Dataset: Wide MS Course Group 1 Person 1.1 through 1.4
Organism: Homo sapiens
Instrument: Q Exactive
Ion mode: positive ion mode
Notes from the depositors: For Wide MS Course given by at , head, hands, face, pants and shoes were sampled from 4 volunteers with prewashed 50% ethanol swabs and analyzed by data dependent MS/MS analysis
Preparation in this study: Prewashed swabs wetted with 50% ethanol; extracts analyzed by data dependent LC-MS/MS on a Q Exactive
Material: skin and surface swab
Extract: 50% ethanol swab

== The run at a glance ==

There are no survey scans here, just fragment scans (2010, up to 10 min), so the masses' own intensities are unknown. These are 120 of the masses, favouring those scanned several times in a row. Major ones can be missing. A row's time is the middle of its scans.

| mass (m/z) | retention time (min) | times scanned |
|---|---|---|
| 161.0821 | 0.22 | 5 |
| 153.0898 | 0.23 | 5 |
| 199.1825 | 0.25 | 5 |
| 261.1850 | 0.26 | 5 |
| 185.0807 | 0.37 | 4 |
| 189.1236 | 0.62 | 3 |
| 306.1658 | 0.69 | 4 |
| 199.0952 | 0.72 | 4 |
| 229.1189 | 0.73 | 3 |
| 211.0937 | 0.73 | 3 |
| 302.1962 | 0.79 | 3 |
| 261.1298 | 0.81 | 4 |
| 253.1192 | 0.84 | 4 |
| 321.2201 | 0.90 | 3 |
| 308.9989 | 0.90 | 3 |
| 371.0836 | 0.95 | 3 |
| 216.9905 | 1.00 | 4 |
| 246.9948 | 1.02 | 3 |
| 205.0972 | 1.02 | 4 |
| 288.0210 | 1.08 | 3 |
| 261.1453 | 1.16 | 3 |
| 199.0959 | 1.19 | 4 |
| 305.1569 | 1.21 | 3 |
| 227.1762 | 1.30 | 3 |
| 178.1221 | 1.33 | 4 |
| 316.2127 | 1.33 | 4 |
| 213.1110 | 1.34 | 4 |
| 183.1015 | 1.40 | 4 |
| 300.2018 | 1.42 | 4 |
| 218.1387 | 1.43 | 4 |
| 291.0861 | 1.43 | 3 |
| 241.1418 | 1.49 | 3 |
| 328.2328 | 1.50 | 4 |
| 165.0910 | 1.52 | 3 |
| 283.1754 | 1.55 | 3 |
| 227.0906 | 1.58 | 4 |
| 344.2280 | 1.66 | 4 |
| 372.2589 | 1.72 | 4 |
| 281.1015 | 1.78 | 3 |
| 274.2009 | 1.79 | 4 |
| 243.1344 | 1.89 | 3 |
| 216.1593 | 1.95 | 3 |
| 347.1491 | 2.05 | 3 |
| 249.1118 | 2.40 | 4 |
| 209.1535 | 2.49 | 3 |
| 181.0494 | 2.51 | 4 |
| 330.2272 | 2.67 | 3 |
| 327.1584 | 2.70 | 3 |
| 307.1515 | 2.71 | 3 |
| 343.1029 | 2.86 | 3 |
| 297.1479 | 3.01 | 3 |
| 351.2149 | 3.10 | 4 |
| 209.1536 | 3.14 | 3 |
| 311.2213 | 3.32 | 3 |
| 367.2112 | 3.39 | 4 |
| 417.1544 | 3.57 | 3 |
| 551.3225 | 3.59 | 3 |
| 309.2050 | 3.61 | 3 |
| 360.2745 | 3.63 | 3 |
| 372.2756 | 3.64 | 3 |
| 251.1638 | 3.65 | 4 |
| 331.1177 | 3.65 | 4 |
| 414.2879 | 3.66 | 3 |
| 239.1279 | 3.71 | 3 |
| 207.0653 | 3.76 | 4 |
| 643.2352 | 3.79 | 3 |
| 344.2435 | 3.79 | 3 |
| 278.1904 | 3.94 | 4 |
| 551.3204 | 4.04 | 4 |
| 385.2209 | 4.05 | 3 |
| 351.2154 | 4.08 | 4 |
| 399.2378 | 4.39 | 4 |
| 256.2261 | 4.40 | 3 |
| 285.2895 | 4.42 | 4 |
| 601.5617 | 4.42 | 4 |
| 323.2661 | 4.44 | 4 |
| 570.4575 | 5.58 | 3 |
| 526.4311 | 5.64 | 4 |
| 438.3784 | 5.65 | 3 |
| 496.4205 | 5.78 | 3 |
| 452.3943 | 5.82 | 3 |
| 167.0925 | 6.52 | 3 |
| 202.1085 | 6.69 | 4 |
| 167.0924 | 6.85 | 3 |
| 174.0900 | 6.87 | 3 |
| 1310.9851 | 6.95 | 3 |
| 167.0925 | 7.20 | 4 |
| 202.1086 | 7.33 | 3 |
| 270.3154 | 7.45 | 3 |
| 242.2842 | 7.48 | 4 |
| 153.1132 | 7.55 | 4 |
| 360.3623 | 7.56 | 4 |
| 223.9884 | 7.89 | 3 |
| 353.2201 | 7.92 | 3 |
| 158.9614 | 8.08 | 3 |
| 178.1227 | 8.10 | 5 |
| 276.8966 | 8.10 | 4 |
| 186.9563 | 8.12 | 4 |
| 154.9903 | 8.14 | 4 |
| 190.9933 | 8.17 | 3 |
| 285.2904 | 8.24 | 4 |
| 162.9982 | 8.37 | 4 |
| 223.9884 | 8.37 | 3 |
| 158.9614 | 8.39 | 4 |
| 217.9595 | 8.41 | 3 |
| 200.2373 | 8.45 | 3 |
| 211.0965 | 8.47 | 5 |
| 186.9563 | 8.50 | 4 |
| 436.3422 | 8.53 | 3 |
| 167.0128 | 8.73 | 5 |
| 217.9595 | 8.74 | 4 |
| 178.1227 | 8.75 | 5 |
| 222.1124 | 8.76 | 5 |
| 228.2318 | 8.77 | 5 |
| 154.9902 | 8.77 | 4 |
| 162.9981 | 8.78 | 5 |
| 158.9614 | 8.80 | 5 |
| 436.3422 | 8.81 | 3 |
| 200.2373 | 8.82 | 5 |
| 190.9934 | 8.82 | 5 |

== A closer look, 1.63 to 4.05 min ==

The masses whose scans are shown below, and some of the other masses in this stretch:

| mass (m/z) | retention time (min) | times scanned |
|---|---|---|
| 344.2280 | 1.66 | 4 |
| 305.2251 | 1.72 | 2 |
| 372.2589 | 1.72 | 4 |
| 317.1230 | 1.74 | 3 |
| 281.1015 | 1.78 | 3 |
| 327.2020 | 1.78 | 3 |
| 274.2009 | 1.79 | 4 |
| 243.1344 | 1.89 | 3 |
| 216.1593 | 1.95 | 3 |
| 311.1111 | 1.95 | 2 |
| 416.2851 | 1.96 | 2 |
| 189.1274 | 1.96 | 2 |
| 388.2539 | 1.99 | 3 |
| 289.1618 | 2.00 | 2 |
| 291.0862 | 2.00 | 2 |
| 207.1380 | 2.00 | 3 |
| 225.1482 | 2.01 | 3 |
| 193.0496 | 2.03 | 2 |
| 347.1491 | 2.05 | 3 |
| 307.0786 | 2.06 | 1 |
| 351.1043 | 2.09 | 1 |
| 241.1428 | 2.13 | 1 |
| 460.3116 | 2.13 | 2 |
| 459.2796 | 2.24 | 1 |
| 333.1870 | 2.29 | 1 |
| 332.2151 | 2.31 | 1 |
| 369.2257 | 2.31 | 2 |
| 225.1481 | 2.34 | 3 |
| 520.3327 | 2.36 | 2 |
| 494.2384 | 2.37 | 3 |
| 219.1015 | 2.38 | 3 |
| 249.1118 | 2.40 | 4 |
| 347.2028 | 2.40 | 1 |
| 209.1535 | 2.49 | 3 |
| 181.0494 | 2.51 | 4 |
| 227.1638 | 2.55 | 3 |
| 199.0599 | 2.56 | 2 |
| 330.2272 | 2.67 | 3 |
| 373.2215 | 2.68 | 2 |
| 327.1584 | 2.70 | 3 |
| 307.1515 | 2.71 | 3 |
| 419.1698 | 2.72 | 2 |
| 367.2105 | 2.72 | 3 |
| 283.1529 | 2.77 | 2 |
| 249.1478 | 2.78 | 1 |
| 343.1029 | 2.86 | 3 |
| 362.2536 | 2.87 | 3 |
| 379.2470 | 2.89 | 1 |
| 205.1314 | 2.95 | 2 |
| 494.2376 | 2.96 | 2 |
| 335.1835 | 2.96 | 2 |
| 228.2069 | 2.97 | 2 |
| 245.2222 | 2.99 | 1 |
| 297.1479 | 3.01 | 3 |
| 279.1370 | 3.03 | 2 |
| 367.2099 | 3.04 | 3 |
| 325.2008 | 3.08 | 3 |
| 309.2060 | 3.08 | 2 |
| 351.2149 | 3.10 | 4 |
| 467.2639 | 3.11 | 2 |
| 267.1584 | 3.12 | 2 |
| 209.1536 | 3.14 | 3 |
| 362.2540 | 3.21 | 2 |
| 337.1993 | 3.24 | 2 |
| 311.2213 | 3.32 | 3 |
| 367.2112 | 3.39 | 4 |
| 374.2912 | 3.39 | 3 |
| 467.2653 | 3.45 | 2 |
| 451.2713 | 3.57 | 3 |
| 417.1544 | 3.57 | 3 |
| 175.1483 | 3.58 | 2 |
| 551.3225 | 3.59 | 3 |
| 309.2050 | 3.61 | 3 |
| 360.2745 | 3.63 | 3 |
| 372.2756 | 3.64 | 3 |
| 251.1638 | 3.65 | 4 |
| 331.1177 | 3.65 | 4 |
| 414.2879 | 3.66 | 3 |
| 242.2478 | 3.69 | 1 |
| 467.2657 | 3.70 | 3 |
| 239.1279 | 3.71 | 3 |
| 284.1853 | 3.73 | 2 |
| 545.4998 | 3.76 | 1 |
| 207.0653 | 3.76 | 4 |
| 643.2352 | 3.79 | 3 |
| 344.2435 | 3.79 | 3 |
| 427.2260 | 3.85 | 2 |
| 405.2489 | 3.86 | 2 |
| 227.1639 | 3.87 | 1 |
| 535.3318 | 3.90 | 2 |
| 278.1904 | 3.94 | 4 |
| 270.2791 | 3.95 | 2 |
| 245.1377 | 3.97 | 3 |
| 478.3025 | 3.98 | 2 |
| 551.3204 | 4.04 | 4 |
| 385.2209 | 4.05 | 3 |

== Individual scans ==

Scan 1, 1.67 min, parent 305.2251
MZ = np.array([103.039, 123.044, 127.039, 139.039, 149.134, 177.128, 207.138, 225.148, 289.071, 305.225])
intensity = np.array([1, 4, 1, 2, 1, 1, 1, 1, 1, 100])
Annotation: Small ions: 103.039 C4H7O3+.

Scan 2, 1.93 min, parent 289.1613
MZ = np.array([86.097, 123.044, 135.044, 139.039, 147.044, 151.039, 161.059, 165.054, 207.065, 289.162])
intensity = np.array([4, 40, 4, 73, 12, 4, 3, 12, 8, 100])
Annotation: Small ions: 86.097 C5H12N+.

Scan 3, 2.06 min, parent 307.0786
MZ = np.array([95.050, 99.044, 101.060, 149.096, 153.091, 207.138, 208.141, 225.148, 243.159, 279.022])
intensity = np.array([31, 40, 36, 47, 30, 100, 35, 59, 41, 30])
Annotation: Small ions: 149.096 C10H13O+, 101.060 C5H9O2+, 99.044 C5H7O2+, 95.050 C6H7O+.

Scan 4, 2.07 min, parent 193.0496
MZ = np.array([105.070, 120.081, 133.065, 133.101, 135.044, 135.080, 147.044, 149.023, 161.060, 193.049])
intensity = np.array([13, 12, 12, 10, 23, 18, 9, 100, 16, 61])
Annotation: Candidate ion formulas, none certain: C10H9O4+ 0.87. Top candidate: [M+H]+ of C10H8O4. Assuming C10H9O4+: fragments: 149.023 C8H5O3+, 147.044 C9H7O2+, 135.044 C8H7O2+, 105.070 C8H9+.

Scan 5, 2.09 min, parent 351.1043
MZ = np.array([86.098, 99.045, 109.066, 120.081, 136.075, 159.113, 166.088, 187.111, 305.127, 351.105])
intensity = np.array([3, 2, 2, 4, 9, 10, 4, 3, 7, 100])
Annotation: Small ions: 120.081 C8H10N+. Often a marker: 120.081 (phenylalanine immonium); isomers are possible.

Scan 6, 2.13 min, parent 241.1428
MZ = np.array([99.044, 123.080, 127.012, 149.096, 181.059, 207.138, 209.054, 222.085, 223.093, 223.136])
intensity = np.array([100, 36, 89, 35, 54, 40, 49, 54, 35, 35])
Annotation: Small ions: 123.080 C8H11O+, 99.044 C5H7O2+.

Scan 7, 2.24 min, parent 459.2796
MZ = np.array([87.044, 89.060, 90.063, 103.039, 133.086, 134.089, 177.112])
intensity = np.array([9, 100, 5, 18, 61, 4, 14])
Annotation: Likely decaethylene glycol, OCCOCCOCCOCCOCCOCCOCCOCCOCCOCCO (C20H42O11, [M+H]+). Confidence 0.90. Class: Organooxygen compounds.
Structure candidates for C20H42O11 [M+H]+, most likely first:
- decaethylene glycol, OCCOCCOCCOCCOCCOCCOCCOCCOCCOCCO (0.90)
- not listed (0.10)
Assigned peaks:
- 87.044 C4H7O2+
- 89.060 C4H9O2+ (*CCOCCO)
- 103.039 C4H7O3+
- 133.086 C6H13O3+ (*CCOCCOCCO)
- 177.112 C8H17O4+ (*CCOCCOCCOCCO)

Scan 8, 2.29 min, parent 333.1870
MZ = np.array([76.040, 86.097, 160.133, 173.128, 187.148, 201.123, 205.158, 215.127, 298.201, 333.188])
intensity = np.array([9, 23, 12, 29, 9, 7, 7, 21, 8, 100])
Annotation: Small ions: 86.097 C5H12N+, 76.040 C2H6NO2+. Often a marker: 86.097 (leucine or isoleucine immonium); isomers are possible.

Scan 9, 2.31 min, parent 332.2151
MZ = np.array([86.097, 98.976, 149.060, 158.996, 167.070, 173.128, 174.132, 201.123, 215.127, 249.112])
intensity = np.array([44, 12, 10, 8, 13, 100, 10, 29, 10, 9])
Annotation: Small ions: 86.097 C5H12N+. Often a marker: 86.097 (leucine or isoleucine immonium); isomers are possible.

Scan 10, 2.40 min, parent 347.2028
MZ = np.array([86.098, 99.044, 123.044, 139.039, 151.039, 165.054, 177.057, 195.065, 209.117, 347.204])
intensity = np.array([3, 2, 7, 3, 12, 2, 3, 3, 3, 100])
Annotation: Small ions: 123.044 C7H7O2+, 99.044 C5H7O2+.

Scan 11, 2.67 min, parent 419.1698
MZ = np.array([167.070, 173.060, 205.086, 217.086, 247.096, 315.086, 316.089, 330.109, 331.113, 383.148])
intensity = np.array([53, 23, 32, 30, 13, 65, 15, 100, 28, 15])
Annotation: Likely syringaresinol, COc1cc(C2OCC3C(c4cc(OC)c(O)c(OC)c4)OCC23)cc(OC)c1O or a close isomer (C22H26O8, [M+H]+). Confidence 0.80.
Structure candidates for C22H26O8 [M+H]+, most likely first:
- syringaresinol, COc1cc(C2OCC3C(c4cc(OC)c(O)c(OC)c4)OCC23)cc(OC)c1O (0.43)
- not listed (0.57)
Assigned peaks:
- 167.070 C9H11O3+
- 173.060 C11H9O2+
- 205.086 C12H13O3+
- 217.086 C13H13O3+
- 247.096 C14H15O4+
- 315.086 C17H15O6+
- 330.109 C18H18O6+•
- 383.148 C22H23O6+ (2 H2O lost)

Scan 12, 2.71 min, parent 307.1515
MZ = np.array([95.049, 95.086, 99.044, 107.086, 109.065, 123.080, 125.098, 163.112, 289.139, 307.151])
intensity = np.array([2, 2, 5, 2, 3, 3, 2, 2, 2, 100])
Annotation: Ion C15H24NaO5+, likely [M+Na]+ of C15H24O5; structure open. Confidence 0.87.
Assigned peaks:
- 95.049 C6H7O+
- 95.086 C7H11+
- 99.044 C5H7O2+
- 107.086 C8H11+
- 109.065 C7H9O+
- 123.080 C8H11O+
- 163.112 C11H15O+
- 307.151 C15H24NaO5+ precursor

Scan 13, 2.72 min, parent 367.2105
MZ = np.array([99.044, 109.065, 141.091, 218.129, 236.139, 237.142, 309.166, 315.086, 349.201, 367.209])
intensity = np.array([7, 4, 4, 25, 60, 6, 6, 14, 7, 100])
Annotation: Tentative composition C18H32NaO6+. This scan alone may not settle the call. Confidence 0.71.
Structure candidates for C18H32O6 [M+Na]+, most likely first:
- delta14-9-PhytoF, CCC(O)C=CC(O)C1CC(O)C(CCCCCCCC(=O)O)O1 (0.09)
- delta10-13-PhytoF, CCC1OC(C(O)C=CC(O)CCCCCCCC(=O)O)CC1O (0.04)
- delta14-10-PhytoF, CCC(O)C=CC1OC(C(O)CCCCCCCC(=O)O)CC1O (0.04)
- FA 18:2+4O, CCC(O)C1CC(O)C(C=CC(O)CCCCCCCC(=O)O)O1 (0.04)
- CCC(O)C1CC(O)C(CC=CCC(O)CCCCCC(=O)O)O1 (0.03)
- not listed (0.76)
Assigned peaks:
- 99.044 C5H7O2+
- 109.065 C7H9O+
- 141.091 C8H13O2+
- 309.166 C15H26NaO5+ (C3H6O lost)
- 367.209 C18H32NaO6+ precursor

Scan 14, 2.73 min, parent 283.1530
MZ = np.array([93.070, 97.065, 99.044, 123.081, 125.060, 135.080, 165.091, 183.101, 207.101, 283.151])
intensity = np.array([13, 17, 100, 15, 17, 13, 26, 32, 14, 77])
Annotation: Candidate ion formulas, none certain: C15H23O5+ 0.52. Assuming C15H23O5+: fragments: 207.101 C12H15O3+, 183.101 C10H15O3+, 165.091 C10H13O2+, 135.080 C9H11O+, 125.060 C7H9O2+, 123.081 C8H11O+, 99.044 C5H7O2+, 97.065 C6H9O+, 93.070 C7H9+.

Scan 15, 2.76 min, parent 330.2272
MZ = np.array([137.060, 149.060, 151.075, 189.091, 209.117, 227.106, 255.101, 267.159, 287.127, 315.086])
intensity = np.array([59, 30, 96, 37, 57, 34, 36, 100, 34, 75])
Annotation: Ion C17H32NO5+, likely [M+NH4]+ of C17H28O5; structure open.

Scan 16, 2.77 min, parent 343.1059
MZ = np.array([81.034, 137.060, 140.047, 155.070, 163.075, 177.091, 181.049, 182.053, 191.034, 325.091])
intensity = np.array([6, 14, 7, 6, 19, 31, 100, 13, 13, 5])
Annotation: Small ions: 81.034 C5H5O+. Candidate ion formulas, none certain: C14H20N2O6P+ 0.37; C12H23O9S+ 0.32.

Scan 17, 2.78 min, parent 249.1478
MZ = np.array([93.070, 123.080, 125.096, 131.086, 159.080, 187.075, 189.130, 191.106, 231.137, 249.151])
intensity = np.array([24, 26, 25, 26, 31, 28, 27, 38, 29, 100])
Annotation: Losses from the precursor: H2O to 231.137. Small ions: 131.086 C10H11+, 125.096 C8H13O+, 123.080 C8H11O+, 93.070 C7H9+.

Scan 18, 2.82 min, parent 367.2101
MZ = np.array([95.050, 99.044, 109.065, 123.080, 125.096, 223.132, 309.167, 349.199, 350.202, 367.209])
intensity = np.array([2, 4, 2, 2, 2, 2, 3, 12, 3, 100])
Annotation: Ion C18H32NaO6+, likely [M+Na]+ of C18H32O6; structure open. This scan alone may not settle the call. Confidence 0.79.
Structure candidates for C18H32O6 [M+Na]+, most likely first:
- delta14-9-PhytoF, CCC(O)C=CC(O)C1CC(O)C(CCCCCCCC(=O)O)O1 (0.07)
- delta10-13-PhytoF, CCC1OC(C(O)C=CC(O)CCCCCCCC(=O)O)CC1O (0.04)
- FA 18:2+4O, CCC(O)C1CC(O)C(C=CC(O)CCCCCCCC(=O)O)O1 (0.03)
- delta14-10-PhytoF, CCC(O)C=CC1OC(C(O)CCCCCCCC(=O)O)CC1O (0.03)
- not listed (0.83)
Assigned peaks:
- 95.050 C6H7O+
- 99.044 C5H7O2+
- 109.065 C7H9O+
- 123.080 C8H11O+
- 125.096 C8H13O+
- 223.132 C11H20NaO3+
- 309.167 C15H26NaO5+ (C3H6O lost)
- 349.199 C18H30NaO5+ (H2O lost)
- 367.209 C18H32NaO6+ precursor

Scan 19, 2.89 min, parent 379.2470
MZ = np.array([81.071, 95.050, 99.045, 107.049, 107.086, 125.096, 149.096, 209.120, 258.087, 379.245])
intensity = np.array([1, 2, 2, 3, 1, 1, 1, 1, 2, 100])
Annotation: Small ions: 125.096 C8H13O+, 107.086 C8H11+, 107.049 C7H7O+, 95.050 C6H7O+.

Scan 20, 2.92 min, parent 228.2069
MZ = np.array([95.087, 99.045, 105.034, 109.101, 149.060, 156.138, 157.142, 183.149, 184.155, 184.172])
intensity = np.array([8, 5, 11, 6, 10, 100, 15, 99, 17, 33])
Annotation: Tentative composition C12H26N3O+. This scan alone may not settle the call. Confidence 0.84.
Assigned peaks:
- 105.034 C7H5O+
- 109.101 C8H13+
- 156.138 C9H18NO+ (C3H8N2 lost)
- 183.149 C10H19N2O+ (C2H7N lost)

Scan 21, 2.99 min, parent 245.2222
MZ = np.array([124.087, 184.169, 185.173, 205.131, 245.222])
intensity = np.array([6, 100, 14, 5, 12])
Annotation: Tentatively N,N-dimethyl-3-(octanoylamino)propan-1-amine oxide, CCCCCCCC(=O)NCCC[N+](C)(C)[O-] (C13H28N2O2, [M+H]+). Confidence 0.50.
Structure candidates for C13H28N2O2 [M+H]+, most likely first:
- N,N-dimethyl-3-(octanoylamino)propan-1-amine oxide, CCCCCCCC(=O)NCCC[N+](C)(C)[O-] (0.50)
- not listed (0.50)
Assigned peaks:
- 184.169 C11H22NO+ (C2H7NO lost)
- 245.222 C13H29N2O2+ precursor

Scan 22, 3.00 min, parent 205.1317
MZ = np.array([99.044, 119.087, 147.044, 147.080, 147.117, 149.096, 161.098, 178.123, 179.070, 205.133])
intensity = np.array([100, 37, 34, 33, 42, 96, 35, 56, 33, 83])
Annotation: Tentative composition C10H18N2NaO+. This scan alone may not settle the call. Much of the strong signal is not assigned to this ion.

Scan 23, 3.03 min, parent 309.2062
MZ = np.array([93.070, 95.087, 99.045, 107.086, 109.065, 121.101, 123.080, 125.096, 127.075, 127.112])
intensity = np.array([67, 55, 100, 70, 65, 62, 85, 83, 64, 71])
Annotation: The ion is C18H29O4+. Confidence 1.00.
Assigned peaks:
- 93.070 C7H9+
- 107.086 C8H11+
- 109.065 C7H9O+
- 121.101 C9H13+
- 123.080 C8H11O+
- 125.096 C8H13O+
- 127.075 C7H11O2+
- 127.112 C8H15O+

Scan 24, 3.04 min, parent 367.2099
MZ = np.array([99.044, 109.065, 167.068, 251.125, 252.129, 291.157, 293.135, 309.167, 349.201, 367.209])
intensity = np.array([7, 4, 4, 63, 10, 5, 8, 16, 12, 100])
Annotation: Tentative composition C18H32NaO6+. Another ion of the same compound would help confirm this. Confidence 0.75.
Assigned peaks:
- 99.044 C5H7O2+
- 109.065 C7H9O+
- 167.068 C7H12NaO3+
- 251.125 C12H20NaO4+
- 291.157 C15H24NaO4+ (C3H8O2 lost)
- 293.135 C14H22NaO5+ (C4H10O lost)
- 309.167 C15H26NaO5+ (C3H6O lost)
- 367.209 C18H32NaO6+ precursor

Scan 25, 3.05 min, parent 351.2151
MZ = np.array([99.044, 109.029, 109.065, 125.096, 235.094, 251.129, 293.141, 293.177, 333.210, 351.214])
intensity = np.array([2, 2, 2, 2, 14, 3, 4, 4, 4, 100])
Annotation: Small ions: 125.096 C8H13O+, 109.065 C7H9O+, 109.029 C6H5O2+, 99.044 C5H7O2+.

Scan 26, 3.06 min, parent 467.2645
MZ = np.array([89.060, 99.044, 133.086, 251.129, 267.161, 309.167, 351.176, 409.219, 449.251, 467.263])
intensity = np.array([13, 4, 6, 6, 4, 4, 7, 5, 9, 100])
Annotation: Small ions: 133.086 C6H13O3+, 99.044 C5H7O2+, 89.060 C4H9O2+. Often a marker: 133.086 (polyethylene glycol unit), 89.060 (polyethylene glycol unit); isomers are possible.

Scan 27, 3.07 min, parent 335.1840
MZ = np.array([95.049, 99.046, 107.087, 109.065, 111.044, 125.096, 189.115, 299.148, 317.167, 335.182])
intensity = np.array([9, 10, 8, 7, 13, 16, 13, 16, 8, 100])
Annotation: Tentative composition C17H28NaO5+. This spectrum alone may not be enough to confirm it.

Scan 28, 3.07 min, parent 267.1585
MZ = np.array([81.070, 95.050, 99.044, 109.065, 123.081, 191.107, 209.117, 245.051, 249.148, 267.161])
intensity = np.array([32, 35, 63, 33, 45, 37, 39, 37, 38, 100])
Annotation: Losses from the precursor: H2O to 249.148. Candidate ion formulas, none certain: C15H23O4+ 0.87. Assuming C15H23O4+: assigned ions: 249.148 C15H21O3+, 209.117 C12H17O3+, 191.107 C12H15O2+, 123.081 C8H11O+, 109.065 C7H9O+, 99.044 C5H7O2+, 95.050 C6H7O+, 81.070 C6H9+.

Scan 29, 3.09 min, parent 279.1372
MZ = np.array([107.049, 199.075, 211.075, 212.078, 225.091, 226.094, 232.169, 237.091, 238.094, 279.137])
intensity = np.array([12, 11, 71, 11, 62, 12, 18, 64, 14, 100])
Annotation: Tentatively Oc1ccc2cc1Oc1ccc(cc1)CCC=CC=CC2 or a related isomer (C19H18O2, [M+H]+). Confidence 0.51.
Structure candidates for C19H18O2 [M+H]+, most likely first:
- Oc1ccc2cc1Oc1ccc(cc1)CCC=CC=CC2 (0.41)
- Oc1ccc2cc1-c1cc(ccc1O)CCC=CC=CC2 (0.03)
- not listed (0.56)
Assigned peaks:
- 107.049 C7H7O+
- 199.075 C13H11O2+ (C6H8 lost)
- 211.075 C14H11O2+ (C5H8 lost)
- 225.091 C15H13O2+ (C4H6 lost)
- 237.091 C16H13O2+ (C3H6 lost)
- 279.137 C19H19O2+ precursor

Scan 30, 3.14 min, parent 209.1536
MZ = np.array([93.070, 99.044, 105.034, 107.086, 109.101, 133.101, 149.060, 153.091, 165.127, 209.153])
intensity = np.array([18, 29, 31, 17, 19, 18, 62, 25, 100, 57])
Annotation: Ion C13H21O2+, likely [M+H]+ of C13H20O2; structure open. Confidence 0.87.
Assigned peaks:
- 93.070 C7H9+
- 99.044 C5H7O2+
- 105.034 C7H5O+
- 107.086 C8H11+
- 109.101 C8H13+
- 133.101 C10H13+ (C3H8O2 lost)
- 153.091 C9H13O2+ (C4H8 lost)
- 165.127 C11H17O+ (C2H4O lost)
- 209.153 C13H21O2+ precursor

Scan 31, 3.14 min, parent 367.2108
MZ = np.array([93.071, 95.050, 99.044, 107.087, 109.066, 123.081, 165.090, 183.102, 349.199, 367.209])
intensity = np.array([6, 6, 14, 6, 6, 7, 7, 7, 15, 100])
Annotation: Tentative composition C18H32NaO6+. Confidence 0.77.
Assigned peaks:
- 95.050 C6H7O+
- 99.044 C5H7O2+
- 123.081 C8H11O+
- 165.090 C10H13O2+
- 183.102 C10H15O3+
- 349.199 C18H30NaO5+ (H2O lost)
- 367.209 C18H32NaO6+ precursor

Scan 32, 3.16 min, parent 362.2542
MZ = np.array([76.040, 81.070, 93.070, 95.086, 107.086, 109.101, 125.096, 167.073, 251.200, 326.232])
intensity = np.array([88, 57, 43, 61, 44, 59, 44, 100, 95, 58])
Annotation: Ion C18H36NO6+, likely [M+H]+ of C18H35NO6; structure open. Confidence 0.81. Class: Carboxylic acids and derivatives. This scan alone may not settle the call.
Structure candidates for C18H35NO6 [M+H]+, most likely first:
- O=C(O)CNC(=O)CCCCCCCC(O)C(O)CCCCCCO (in silico) (0.13)
- not listed (0.87)
Assigned peaks:
- 76.040 C2H6NO2+
- 81.070 C6H9+
- 93.070 C7H9+
- 95.086 C7H11+
- 107.086 C8H11+
- 109.101 C8H13+
- 125.096 C8H13O+
- 251.200 C16H27O2+
- 326.232 C18H32NO4+ (2 H2O lost)

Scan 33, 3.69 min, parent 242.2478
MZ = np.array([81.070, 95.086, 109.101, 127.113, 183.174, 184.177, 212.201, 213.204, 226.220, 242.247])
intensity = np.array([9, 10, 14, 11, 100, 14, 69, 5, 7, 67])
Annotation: Ion C15H32NO+, likely [M]+ of C15H32NO; structure open. Confidence 0.85.
Assigned peaks:
- 81.070 C6H9+
- 95.086 C7H11+
- 109.101 C8H13+
- 183.174 C12H23O+ (C3H9N lost)
- 212.201 C13H26NO+ (C2H6 lost)
- 242.247 C15H32NO+ precursor

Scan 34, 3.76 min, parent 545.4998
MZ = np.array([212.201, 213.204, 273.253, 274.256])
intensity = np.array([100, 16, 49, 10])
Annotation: Tentatively 3-(decanoylamino)-N,N-dimethylpropan-1-amine oxide, CCCCCCCCCC(=O)NCCC[N+](C)(C)[O-] (C15H32N2O2, [2M+H]+). Another ion of the same compound would help confirm this. Confidence 0.51.
Assigned peaks:
- 212.201 C13H26NO+
- 273.253 C15H33N2O2+

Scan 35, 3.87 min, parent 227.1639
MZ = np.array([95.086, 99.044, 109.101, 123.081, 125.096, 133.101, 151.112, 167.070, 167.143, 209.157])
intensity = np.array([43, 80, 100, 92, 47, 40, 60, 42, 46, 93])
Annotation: Ion C13H23O3+, likely [M+H]+ of C13H22O3; structure open. Confidence 0.87.
Assigned peaks:
- 95.086 C7H11+
- 99.044 C5H7O2+
- 109.101 C8H13+
- 123.081 C8H11O+
- 125.096 C8H13O+
- 133.101 C10H13+
- 151.112 C10H15O+ (C3H8O2 lost)
- 167.143 C11H19O+ (C2H4O2 lost)

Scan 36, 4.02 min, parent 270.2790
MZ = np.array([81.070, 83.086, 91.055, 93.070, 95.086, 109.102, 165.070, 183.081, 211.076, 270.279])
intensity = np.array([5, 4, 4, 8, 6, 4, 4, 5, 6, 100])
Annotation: Tentative composition C17H36NO+.

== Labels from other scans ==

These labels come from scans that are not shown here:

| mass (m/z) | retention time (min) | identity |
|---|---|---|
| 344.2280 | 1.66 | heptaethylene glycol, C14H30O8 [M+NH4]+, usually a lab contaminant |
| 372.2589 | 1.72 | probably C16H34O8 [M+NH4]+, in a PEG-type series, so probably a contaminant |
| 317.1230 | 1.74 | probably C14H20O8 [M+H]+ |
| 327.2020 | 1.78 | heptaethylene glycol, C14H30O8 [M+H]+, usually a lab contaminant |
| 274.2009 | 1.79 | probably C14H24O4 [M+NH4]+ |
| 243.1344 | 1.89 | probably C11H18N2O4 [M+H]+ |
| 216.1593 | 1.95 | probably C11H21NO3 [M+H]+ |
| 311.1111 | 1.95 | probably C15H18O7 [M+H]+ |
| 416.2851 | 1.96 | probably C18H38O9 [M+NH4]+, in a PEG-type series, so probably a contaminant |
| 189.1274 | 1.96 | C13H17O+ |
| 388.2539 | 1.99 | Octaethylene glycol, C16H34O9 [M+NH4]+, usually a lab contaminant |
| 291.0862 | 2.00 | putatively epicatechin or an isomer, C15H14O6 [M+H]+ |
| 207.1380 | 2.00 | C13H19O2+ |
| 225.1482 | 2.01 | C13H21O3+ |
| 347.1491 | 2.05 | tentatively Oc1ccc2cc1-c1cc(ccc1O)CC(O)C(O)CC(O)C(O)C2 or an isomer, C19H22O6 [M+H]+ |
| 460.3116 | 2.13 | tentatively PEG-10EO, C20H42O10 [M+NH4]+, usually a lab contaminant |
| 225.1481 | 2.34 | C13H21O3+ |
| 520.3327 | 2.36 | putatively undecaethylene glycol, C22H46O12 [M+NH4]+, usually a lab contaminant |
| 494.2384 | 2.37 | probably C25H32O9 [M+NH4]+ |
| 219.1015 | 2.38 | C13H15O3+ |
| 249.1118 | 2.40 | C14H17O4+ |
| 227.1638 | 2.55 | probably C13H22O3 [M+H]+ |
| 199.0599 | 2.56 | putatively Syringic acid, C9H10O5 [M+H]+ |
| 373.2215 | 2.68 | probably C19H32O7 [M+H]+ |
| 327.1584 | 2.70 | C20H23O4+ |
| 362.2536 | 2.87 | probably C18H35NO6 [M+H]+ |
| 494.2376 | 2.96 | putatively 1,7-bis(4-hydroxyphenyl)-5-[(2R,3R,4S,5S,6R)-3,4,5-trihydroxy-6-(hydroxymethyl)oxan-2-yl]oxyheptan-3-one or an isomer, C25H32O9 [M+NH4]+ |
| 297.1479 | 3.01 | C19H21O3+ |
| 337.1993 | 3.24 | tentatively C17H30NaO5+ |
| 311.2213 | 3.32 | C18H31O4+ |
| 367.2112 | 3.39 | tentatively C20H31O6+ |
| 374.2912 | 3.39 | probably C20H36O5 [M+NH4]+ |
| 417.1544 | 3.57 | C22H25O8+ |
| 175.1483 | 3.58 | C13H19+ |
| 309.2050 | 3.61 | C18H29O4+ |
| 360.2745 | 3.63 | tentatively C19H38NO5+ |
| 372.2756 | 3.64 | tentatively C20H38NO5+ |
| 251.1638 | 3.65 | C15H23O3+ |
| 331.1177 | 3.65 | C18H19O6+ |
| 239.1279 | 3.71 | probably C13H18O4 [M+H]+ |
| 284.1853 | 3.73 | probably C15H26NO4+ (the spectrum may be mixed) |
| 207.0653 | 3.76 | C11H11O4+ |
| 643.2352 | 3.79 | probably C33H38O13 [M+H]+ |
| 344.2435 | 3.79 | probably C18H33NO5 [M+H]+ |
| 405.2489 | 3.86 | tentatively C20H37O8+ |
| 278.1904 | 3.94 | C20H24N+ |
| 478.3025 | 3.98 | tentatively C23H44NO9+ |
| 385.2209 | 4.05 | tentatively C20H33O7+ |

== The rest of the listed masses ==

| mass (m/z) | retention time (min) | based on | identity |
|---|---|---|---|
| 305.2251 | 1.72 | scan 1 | unassigned |
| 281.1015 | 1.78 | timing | probably [M+H-2H2O]+ of the molecule that gives 317.1230 (C14H20O8) |
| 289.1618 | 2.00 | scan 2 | unassigned |
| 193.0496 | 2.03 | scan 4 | unassigned |
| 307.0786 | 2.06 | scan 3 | unassigned |
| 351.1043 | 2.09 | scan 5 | unassigned |
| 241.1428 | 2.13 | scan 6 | unassigned |
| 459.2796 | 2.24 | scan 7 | likely decaethylene glycol, C20H42O11 [M+H]+, usually a lab contaminant |
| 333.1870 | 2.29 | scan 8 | unassigned |
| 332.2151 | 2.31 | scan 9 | unassigned |
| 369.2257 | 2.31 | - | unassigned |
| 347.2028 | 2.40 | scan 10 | unassigned |
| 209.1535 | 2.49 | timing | probably [M+H-H2O]+ of the molecule that gives 227.1638 (C13H22O3) |
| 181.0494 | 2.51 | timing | probably [M+H-H2O]+ of the molecule that gives 199.0599 (putatively Syringic acid) |
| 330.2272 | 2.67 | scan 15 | probably C17H28O5 [M+NH4]+ |
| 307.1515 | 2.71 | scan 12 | probably C15H24O5 [M+Na]+ |
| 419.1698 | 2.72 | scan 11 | likely syringaresinol or an isomer, C22H26O8 [M+H]+ |
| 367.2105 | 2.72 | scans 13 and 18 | probably C18H32O6 [M+Na]+ |
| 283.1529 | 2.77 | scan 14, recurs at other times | unassigned (perhaps background, or a peak's tail) |
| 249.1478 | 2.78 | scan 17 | unassigned |
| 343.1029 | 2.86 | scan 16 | unassigned |
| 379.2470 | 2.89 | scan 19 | unassigned |
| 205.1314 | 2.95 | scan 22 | tentatively C10H18N2NaO+ (the spectrum may be mixed) |
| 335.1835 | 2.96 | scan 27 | tentatively C17H28NaO5+ |
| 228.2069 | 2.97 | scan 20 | tentatively C12H26N3O+ |
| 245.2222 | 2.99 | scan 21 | tentatively N,N-dimethyl-3-(octanoylamino)propan-1-amine oxide, C13H28N2O2 [M+H]+, usually a lab contaminant |
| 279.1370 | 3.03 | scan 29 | tentatively Oc1ccc2cc1Oc1ccc(cc1)CCC=CC=CC2 or an isomer, C19H18O2 [M+H]+ |
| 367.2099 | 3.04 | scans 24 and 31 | tentatively C18H32NaO6+ |
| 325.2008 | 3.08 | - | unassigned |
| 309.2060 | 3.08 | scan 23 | C18H29O4+ |
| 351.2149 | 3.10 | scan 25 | unassigned |
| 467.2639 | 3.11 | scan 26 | unassigned |
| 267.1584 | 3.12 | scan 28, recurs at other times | unassigned (perhaps background, or a peak's tail) |
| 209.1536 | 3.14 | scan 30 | probably C13H20O2 [M+H]+ |
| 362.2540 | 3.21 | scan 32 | probably C18H35NO6 [M+H]+ |
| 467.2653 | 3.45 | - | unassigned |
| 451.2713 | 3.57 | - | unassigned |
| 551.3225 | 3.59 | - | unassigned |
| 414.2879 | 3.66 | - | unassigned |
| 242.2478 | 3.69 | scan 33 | probably C15H32NO [M]+ |
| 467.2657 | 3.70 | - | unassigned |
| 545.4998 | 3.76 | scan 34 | tentatively 3-(decanoylamino)-N,N-dimethylpropan-1-amine oxide, C15H32N2O2 [2M+H]+, usually a lab contaminant |
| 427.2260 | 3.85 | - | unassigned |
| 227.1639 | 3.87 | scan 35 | probably C13H22O3 [M+H]+ |
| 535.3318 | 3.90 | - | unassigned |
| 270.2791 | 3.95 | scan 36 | tentatively C17H36NO+ |
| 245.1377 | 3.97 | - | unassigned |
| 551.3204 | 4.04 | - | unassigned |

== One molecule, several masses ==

- At 1.74 min, 2 masses probably come from one molecule, C14H20O8: 317.1230 [M+H]+ and 281.1015 [M+H-2H2O]+.
- At 2.55 min, 2 masses probably come from one molecule, C13H22O3: 227.1638 [M+H]+ and 209.1535 [M+H-H2O]+.
- At 2.56 min, 2 masses probably come from one molecule, putatively Syringic acid (C9H10O5): 199.0599 [M+H]+ and 181.0494 [M+H-H2O]+.